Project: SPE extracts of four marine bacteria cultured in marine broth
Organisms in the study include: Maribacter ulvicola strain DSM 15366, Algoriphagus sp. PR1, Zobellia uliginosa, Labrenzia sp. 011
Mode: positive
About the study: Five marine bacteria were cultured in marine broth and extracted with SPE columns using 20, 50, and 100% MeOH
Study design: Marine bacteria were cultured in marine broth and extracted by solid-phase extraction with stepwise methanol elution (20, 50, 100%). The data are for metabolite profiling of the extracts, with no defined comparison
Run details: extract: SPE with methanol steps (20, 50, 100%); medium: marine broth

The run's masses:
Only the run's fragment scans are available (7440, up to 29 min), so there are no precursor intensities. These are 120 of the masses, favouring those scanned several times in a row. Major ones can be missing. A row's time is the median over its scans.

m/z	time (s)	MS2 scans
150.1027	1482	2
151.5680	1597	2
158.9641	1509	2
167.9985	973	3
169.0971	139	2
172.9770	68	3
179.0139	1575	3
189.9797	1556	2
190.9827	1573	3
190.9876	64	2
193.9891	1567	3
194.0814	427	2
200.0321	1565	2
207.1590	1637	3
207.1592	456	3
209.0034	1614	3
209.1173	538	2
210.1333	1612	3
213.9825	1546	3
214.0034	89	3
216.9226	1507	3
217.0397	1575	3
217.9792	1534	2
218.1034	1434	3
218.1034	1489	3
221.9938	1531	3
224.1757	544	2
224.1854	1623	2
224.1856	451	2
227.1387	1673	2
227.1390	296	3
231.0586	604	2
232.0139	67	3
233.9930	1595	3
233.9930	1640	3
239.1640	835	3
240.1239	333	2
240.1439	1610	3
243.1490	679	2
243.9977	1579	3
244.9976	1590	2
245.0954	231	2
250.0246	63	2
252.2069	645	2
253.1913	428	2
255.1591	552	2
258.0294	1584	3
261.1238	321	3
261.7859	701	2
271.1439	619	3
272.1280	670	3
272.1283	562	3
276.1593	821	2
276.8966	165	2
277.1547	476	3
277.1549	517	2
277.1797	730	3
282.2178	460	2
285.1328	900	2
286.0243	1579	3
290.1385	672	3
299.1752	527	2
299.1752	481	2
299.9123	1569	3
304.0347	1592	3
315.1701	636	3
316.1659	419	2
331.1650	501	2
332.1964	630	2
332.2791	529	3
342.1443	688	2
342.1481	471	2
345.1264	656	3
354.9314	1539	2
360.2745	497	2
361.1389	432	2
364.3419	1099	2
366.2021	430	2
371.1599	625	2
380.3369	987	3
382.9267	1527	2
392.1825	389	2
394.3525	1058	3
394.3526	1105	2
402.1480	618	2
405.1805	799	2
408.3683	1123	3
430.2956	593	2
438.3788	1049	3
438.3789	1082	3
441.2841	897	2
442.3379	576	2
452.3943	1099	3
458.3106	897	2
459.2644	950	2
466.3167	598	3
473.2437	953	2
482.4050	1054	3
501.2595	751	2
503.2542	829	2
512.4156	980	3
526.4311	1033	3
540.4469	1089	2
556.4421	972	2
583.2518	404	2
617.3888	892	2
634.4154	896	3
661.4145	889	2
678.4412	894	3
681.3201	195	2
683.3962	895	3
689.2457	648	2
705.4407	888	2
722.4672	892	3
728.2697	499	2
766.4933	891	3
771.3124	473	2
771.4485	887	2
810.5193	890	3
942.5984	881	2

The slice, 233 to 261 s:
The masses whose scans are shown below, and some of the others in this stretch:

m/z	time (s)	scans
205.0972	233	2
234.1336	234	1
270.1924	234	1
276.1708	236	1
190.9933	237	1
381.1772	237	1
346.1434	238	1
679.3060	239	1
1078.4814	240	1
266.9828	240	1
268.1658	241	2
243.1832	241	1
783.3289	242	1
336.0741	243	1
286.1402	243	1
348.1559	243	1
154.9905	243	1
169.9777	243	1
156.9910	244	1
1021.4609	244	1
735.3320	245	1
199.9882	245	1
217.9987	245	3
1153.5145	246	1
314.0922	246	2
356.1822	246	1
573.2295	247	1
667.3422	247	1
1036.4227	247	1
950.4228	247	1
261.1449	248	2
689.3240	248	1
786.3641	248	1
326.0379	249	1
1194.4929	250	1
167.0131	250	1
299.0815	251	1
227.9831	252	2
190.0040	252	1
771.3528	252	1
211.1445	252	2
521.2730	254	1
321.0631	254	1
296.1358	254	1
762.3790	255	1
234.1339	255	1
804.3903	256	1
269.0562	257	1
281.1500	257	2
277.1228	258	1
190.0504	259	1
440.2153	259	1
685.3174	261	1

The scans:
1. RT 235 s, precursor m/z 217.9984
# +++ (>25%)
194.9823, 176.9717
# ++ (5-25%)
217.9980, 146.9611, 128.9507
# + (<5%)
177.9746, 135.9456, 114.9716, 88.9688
Likely inorganic or metal-containing ion. (p = 0.80)

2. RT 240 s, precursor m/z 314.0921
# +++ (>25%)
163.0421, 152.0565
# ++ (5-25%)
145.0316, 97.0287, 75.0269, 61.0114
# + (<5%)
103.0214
[M+H]+ of C11H15N5O4S, probably CSCC1OC(n2cnc3c(=O)[nH]c(N)nc32)C(O)C1O. (p = 0.74). Likely class: 5'-deoxyribonucleosides.
Structure candidates for C11H15N5O4S [M+H]+, most likely first:
  CSCC1OC(n2cnc3c(=O)[nH]c(N)nc32)C(O)C1O, p=74%
  something else, p=26%
Peak assignments:
  m/z 163.0421 C6H11O3S+ loss of C5H5N5O
  m/z 152.0565 C5H6N5O+ protonated guanine
  m/z 145.0316 C6H9O2S+ loss of C5H7N5O2
  m/z 97.0287 C5H5O2+
  m/z 75.0269 C3H7S+
  m/z 61.0114 C2H5S+

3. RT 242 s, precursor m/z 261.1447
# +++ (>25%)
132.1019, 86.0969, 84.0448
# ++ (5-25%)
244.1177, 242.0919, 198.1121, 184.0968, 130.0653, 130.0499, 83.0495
[M+H]+ of C11H20N2O5. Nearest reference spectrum gamma-Glutamylleucine, O=C(O)C(CC(C)C)NC(=O)CCC(N)C(=O)O; the fit is partial, so an isomer is as likely.
Peak assignments:
  m/z 244.1177 C11H18NO5+ loss of NH3
  m/z 198.1121 C10H16NO3+ loss of CH5NO2
  m/z 132.1019 C6H14NO2+ loss of C5H7NO3
  m/z 130.0499 C5H8NO3+ loss of C6H13NO2
  m/z 86.0969 C5H12N+ loss of C6H9NO5
  m/z 84.0448 C4H6NO+ loss of C7H15NO4

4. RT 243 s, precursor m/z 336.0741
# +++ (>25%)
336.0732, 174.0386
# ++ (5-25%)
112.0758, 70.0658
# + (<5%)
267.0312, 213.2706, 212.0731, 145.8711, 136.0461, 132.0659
Comes out with scan 2, and the two masses fit one molecule, C11H15N5O4S, as [M+H]+ there and [M+Na]+ here. Tentatively CSCC1OC(n2cnc3c(=O)[nH]c(N)nc32)C(O)C1O (C11H15N5O4S, [M+Na]+). Another ion of the same compound would help confirm this. (p = 0.69).
Peak assignments:
  m/z 336.0732 C11H15N5NaO4S+ (precursor)
  m/z 174.0386 C5H5N5NaO+ loss of C6H10O3S
  m/z 132.0659 C5H10NO3+
  m/z 112.0758 C6H10NO+
  m/z 70.0658 C4H8N+

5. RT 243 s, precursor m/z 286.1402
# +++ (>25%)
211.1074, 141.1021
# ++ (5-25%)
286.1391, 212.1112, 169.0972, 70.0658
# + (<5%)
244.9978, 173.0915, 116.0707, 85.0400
C12H20N3O5+; most likely C12H19N3O5 as [M+H]+. No structure assigned. (p = 0.98).
Structure candidates for C12H19N3O5 [M+H]+, most likely first:
  CC(C)CC1NC(=O)C(CC(=O)NCC(=O)O)NC1=O (in silico), p=20%
  something else, p=80%
Peak assignments:
  m/z 286.1391 C12H20N3O5+ (precursor)
  m/z 211.1074 C10H15N2O3+ loss of C2H5NO2
  m/z 169.0972 C8H13N2O2+ loss of C4H7NO3
  m/z 141.1021 C7H13N2O+ loss of C5H7NO4
  m/z 70.0658 C4H8N+

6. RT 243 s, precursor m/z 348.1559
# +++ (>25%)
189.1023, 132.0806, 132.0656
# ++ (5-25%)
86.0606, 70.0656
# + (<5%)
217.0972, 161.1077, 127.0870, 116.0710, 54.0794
Candidate ion formulas, none certain: C17H22N3O5+, score 0.86. Top candidate: [M+H]+ of C17H21N3O5. If C17H22N3O5+: fragments: 217.0972 C12H13N2O2+, 189.1023 C11H13N2O+, 132.0806 C9H10N+, 132.0656 C5H10NO3+, 86.0606 C4H8NO+, 70.0656 C4H8N+.

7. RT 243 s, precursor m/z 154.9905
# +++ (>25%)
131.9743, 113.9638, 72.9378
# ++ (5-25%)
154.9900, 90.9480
Likely inorganic or metal-containing ion. (p = 0.80)

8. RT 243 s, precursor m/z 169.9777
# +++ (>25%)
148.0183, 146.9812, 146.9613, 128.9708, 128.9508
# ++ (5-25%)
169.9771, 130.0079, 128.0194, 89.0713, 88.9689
Probably not a sample metabolite as such: iron adduct ion, FeC4H6N2O2+. (p = 0.96)

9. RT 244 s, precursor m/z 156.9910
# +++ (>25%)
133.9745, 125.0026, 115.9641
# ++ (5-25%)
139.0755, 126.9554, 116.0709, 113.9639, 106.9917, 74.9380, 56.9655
Unknown.

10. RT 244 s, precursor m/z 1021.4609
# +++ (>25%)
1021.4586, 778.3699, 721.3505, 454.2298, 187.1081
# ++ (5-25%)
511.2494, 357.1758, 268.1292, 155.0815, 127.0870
Fragments with one fitting formula: 127.0870 C6H11N2O+.

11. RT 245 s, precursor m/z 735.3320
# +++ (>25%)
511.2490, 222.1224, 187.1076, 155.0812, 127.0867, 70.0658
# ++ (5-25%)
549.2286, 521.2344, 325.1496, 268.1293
Fragments with one fitting formula: 127.0867 C6H11N2O+, 70.0658 C4H8N+.

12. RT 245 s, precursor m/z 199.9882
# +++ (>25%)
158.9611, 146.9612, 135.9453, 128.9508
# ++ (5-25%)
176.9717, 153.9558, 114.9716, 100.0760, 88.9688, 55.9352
Likely inorganic or metal-containing ion. (p = 0.80)

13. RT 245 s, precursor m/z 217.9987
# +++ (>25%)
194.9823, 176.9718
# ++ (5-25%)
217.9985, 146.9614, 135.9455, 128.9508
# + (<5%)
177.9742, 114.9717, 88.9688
Likely inorganic or metal-containing ion. (p = 0.80)

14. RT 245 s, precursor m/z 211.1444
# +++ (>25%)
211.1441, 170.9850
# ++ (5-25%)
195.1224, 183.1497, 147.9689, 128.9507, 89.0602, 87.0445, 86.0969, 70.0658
Ion formula C11H19N2O2+; adduct and structure open. May be an in-source fragment.

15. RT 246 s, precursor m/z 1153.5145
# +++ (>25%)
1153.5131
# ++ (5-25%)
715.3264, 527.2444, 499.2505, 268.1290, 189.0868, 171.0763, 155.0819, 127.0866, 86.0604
Fragments with one fitting formula: 171.0763 C7H11N2O3+, 127.0866 C6H11N2O+, 86.0604 C4H8NO+.

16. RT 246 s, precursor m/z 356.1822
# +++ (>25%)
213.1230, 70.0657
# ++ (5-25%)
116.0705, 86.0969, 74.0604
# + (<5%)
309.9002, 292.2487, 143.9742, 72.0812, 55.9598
C16H26N3O6+; most likely C16H25N3O6 as [M+H]+. No structure assigned. (p = 0.99).
Peak assignments:
  m/z 213.1230 C10H17N2O3+ loss of C6H9NO3
  m/z 116.0705 C5H10NO2+
  m/z 86.0969 C5H12N+
  m/z 74.0604 C3H8NO+
  m/z 72.0812 C4H10N+
  m/z 70.0657 C4H8N+

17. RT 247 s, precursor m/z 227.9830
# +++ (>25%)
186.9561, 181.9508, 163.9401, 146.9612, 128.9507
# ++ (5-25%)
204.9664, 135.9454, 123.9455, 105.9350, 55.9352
Likely inorganic or metal-containing ion. (p = 0.80)

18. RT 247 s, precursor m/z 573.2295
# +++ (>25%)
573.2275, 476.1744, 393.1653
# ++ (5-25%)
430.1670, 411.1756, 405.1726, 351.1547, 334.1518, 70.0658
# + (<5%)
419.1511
Precursor loses C6H10O5 to 411.1756, C6H12O6 to 393.1653. Fragments with one fitting formula: 70.0658 C4H8N+. Candidate ion formulas, none certain: C25H37N2O13+, score 0.10.

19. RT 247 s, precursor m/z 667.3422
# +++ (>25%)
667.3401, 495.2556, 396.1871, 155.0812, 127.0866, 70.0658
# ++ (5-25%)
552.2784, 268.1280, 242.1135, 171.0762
C29H47N8O10+; most likely C29H46N8O10 as [M+H]+. No structure assigned. (p = 0.96).
Peak assignments:
  m/z 667.3401 C29H47N8O10+ (precursor)
  m/z 495.2556 C22H35N6O7+ loss of C7H12N2O3
  m/z 171.0762 C7H11N2O3+
  m/z 155.0812 C7H11N2O2+
  m/z 127.0866 C6H11N2O+
  m/z 70.0658 C4H8N+

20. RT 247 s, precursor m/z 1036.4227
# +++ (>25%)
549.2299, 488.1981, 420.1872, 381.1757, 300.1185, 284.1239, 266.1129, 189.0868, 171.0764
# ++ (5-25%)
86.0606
Fragments with one fitting formula: 171.0764 C7H11N2O3+, 86.0606 C4H8NO+.

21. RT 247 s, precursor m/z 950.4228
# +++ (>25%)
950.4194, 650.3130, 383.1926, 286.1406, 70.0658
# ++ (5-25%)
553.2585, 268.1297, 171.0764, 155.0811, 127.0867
Fragments with one fitting formula: 171.0764 C7H11N2O3+, 127.0867 C6H11N2O+, 70.0658 C4H8N+.

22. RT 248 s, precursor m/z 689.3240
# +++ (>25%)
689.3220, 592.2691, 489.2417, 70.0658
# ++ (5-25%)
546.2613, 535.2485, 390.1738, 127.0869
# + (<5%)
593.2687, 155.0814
Appears at about the same time as scan 19, and the two masses fit one molecule, C29H46N8O10, as [M+H]+ there and [M+Na]+ here. That would make the ion C29H46N8NaO10+.
Peak assignments:
  m/z 689.3220 C29H46N8NaO10+ (precursor)
  m/z 155.0814 C7H11N2O2+
  m/z 127.0869 C6H11N2O+
  m/z 70.0658 C4H8N+

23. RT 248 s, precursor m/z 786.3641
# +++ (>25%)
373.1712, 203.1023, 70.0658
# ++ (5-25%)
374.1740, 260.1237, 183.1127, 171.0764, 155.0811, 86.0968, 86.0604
Fragments with one fitting formula: 171.0764 C7H11N2O3+, 86.0968 C5H12N+, 86.0604 C4H8NO+, 70.0658 C4H8N+.

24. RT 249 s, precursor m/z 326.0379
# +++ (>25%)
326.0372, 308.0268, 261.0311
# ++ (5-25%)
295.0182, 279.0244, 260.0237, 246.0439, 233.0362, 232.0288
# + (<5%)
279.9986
[M+H]+ of C11H11N5O3S2, probably Urothion, CSc1c(C(O)CO)sc2nc3nc(N)[nH]c(=O)c3nc12. (p = 0.77).
Structure candidates for C11H11N5O3S2 [M+H]+, most likely first:
  Urothion, CSc1c(C(O)CO)sc2nc3nc(N)[nH]c(=O)c3nc12, p=77%
  something else, p=23%
Peak assignments:
  m/z 326.0372 C11H12N5O3S2+ (precursor)
  m/z 308.0268 C11H10N5O2S2+ loss of H2O
  m/z 295.0182 C10H9N5O2S2+•
  m/z 279.0244 C10H9N5OS2+•
  m/z 261.0311 C10H7N5O2S+•
  m/z 260.0237 C10H6N5O2S+
  m/z 246.0439 C10H8N5OS+ loss of CH4O2S
  m/z 233.0362 C9H7N5OS+•
  m/z 232.0288 C9H6N5OS+ loss of C2H6O2S

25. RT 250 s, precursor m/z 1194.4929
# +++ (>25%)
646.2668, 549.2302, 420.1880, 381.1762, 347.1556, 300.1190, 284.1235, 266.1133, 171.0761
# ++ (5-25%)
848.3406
Fragments with one fitting formula: 171.0761 C7H11N2O3+.

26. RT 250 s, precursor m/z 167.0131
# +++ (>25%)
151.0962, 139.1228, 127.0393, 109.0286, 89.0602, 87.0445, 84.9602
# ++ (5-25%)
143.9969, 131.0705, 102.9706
No annotation.

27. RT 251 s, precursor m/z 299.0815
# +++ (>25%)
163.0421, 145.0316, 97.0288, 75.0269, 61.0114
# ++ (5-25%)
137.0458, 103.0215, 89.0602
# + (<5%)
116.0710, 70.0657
5'-Methylthioinosine, C11H14N4O4S, [M+H]+, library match (level 2). SMILES CSCC1OC(n2cnc3c(=O)nc[nH]c32)C(O)C1O.
Peak assignments:
  m/z 163.0421 C6H11O3S+ loss of C5H4N4O
  m/z 145.0316 C6H9O2S+ loss of C5H6N4O2
  m/z 137.0458 C5H5N4O+ loss of C6H10O3S
  m/z 103.0215 C4H7OS+ loss of C7H8N4O3
  m/z 97.0288 C5H5O2+
  m/z 75.0269 C3H7S+
  m/z 61.0114 C2H5S+

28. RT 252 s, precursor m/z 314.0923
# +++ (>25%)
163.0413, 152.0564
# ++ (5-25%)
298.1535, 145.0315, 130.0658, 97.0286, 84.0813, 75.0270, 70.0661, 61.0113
C11H16N5O4S+; most likely C11H15N5O4S as [M+H]+. No structure assigned. (p = 0.94).
Structure candidates for C11H15N5O4S [M+H]+, most likely first:
  CSCC1OC(n2cnc3c(=O)[nH]c(N)nc32)C(O)C1O, p=51%
  CSCC1OC(n2c(=O)[nH]c3c(N)ncnc32)C(O)C1O, p=4%
  something else, p=45%
Peak assignments:
  m/z 152.0564 C5H6N5O+ loss of C6H10O3S
  m/z 145.0315 C6H9O2S+ loss of C5H7N5O2
  m/z 130.0658 C9H8N+ loss of C2H8N4O4S
  m/z 97.0286 C5H5O2+
  m/z 84.0813 C5H10N+
  m/z 75.0270 C3H7S+
  m/z 70.0661 C4H8N+
  m/z 61.0113 C2H5S+

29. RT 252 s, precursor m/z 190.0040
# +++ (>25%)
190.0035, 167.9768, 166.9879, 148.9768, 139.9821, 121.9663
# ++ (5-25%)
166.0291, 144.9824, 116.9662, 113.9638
Likely inorganic or metal-containing ion. (p = 0.80)

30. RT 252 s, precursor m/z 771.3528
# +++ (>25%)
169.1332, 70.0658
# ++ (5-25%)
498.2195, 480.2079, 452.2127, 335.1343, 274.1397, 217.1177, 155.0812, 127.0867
Fragments with one fitting formula: 127.0867 C6H11N2O+, 70.0658 C4H8N+.

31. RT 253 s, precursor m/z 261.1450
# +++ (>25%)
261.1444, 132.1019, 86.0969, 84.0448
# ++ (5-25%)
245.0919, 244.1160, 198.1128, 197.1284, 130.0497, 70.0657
Neutral formula C11H20N2O5 ([M+H]+); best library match gamma-Glutamylleucine, SMILES CC(C)CC(NC(=O)CCC(N)C(=O)O)C(=O)O. Stereochemistry is not determined.
Peak assignments:
  m/z 261.1444 C11H21N2O5+ (precursor)
  m/z 198.1128 C10H16NO3+ loss of CH5NO2
  m/z 132.1019 C6H14NO2+ loss of C5H7NO3
  m/z 130.0497 C5H8NO3+ loss of C6H13NO2
  m/z 86.0969 C5H12N+ loss of C6H9NO5
  m/z 84.0448 C4H6NO+ loss of C7H15NO4

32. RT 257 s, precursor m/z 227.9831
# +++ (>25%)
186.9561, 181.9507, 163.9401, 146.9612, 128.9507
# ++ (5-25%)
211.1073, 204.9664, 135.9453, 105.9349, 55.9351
Likely inorganic or metal-containing ion. (p = 0.80)

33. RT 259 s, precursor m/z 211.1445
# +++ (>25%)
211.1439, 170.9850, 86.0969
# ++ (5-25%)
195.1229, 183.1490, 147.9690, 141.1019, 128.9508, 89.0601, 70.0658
C11H19N2O2+; most likely C11H18N2O2 as [M+H]+. No structure assigned. (p = 0.98).
Peak assignments:
  m/z 211.1439 C11H19N2O2+ (precursor)
  m/z 183.1490 C10H19N2O+ loss of CO
  m/z 141.1019 C7H13N2O+ loss of C4H6O
  m/z 86.0969 C5H12N+ loss of C6H7NO2
  m/z 70.0658 C4H8N+ loss of C7H11NO2

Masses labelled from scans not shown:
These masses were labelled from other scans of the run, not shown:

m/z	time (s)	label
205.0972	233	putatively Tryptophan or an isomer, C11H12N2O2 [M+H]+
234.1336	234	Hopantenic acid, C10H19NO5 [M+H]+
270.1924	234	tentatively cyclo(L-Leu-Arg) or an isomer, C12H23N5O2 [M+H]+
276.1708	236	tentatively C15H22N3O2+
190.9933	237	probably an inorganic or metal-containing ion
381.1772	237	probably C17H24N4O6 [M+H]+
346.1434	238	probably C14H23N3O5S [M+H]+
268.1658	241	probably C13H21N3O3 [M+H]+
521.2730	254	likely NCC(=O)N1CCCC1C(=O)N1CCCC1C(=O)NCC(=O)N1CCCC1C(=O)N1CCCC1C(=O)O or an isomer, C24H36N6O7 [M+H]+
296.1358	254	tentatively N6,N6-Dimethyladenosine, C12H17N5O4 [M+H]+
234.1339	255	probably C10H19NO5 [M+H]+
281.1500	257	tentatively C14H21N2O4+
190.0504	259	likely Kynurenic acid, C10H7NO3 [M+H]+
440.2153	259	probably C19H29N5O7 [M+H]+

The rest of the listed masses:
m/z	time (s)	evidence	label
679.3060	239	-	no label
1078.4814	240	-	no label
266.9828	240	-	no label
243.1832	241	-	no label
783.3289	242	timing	probably [2M+Na]+ of the molecule that gives 381.1772 (C17H24N4O6)
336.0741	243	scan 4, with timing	probably [M+Na]+ of the molecule that gives 314.0922 (likely CSCC1OC(n2cnc3c(=O)[nH]c(N)nc32)C(O)C1O)
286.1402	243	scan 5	probably C12H19N3O5 [M+H]+
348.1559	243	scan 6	no label
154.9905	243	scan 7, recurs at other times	probably an inorganic or metal-containing ion (perhaps background, or a peak's tail)
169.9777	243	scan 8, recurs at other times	probably an iron adduct ion (perhaps background, or a peak's tail)
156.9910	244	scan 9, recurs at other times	no label (perhaps background, or a peak's tail)
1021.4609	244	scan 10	no label
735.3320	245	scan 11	no label
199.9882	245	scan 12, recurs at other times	probably an inorganic or metal-containing ion (perhaps background, or a peak's tail)
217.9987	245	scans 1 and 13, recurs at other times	probably an inorganic or metal-containing ion (perhaps background, or a peak's tail)
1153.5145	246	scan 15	no label
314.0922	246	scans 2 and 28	likely CSCC1OC(n2cnc3c(=O)[nH]c(N)nc32)C(O)C1O, C11H15N5O4S [M+H]+
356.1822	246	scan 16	probably C16H25N3O6 [M+H]+
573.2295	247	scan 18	no label
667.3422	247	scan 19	probably C29H46N8O10 [M+H]+
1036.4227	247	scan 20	no label
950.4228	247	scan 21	no label
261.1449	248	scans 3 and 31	putatively gamma-Glutamylleucine or an isomer, C11H20N2O5 [M+H]+
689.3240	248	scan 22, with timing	probably [M+Na]+ of the molecule that gives 667.3422 (C29H46N8O10)
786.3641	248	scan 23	no label
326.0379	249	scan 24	likely Urothion, C11H11N5O3S2 [M+H]+
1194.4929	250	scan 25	no label
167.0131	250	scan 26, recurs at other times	no label (perhaps background, or a peak's tail)
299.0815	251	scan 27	putatively 5'-Methylthioinosine, C11H14N4O4S [M+H]+
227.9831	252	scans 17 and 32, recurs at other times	probably an inorganic or metal-containing ion (perhaps background, or a peak's tail)
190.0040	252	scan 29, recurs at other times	probably an inorganic or metal-containing ion (perhaps background, or a peak's tail)
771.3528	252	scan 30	no label
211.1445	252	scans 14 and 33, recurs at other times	probably C11H18N2O2 [M+H]+ (perhaps background, or a peak's tail)
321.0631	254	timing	probably [M+Na]+ of the molecule that gives 299.0815 (putatively 5'-Methylthioinosine)
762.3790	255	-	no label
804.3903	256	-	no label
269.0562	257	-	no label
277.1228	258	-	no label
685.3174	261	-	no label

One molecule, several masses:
- At 237 s, 2 masses probably come from one molecule, C17H24N4O6: 381.1772 [M+H]+ and 783.3289 [2M+Na]+.
- At 246 s, 2 masses probably come from one molecule, likely CSCC1OC(n2cnc3c(=O)[nH]c(N)nc32)C(O)C1O (C11H15N5O4S): 314.0922 [M+H]+ and 336.0741 [M+Na]+.
- At 247 s, 2 masses probably come from one molecule, C29H46N8O10: 667.3422 [M+H]+ and 689.3240 [M+Na]+.
- At 251 s, 2 masses probably come from one molecule, putatively 5'-Methylthioinosine (C11H14N4O4S): 299.0815 [M+H]+ and 321.0631 [M+Na]+.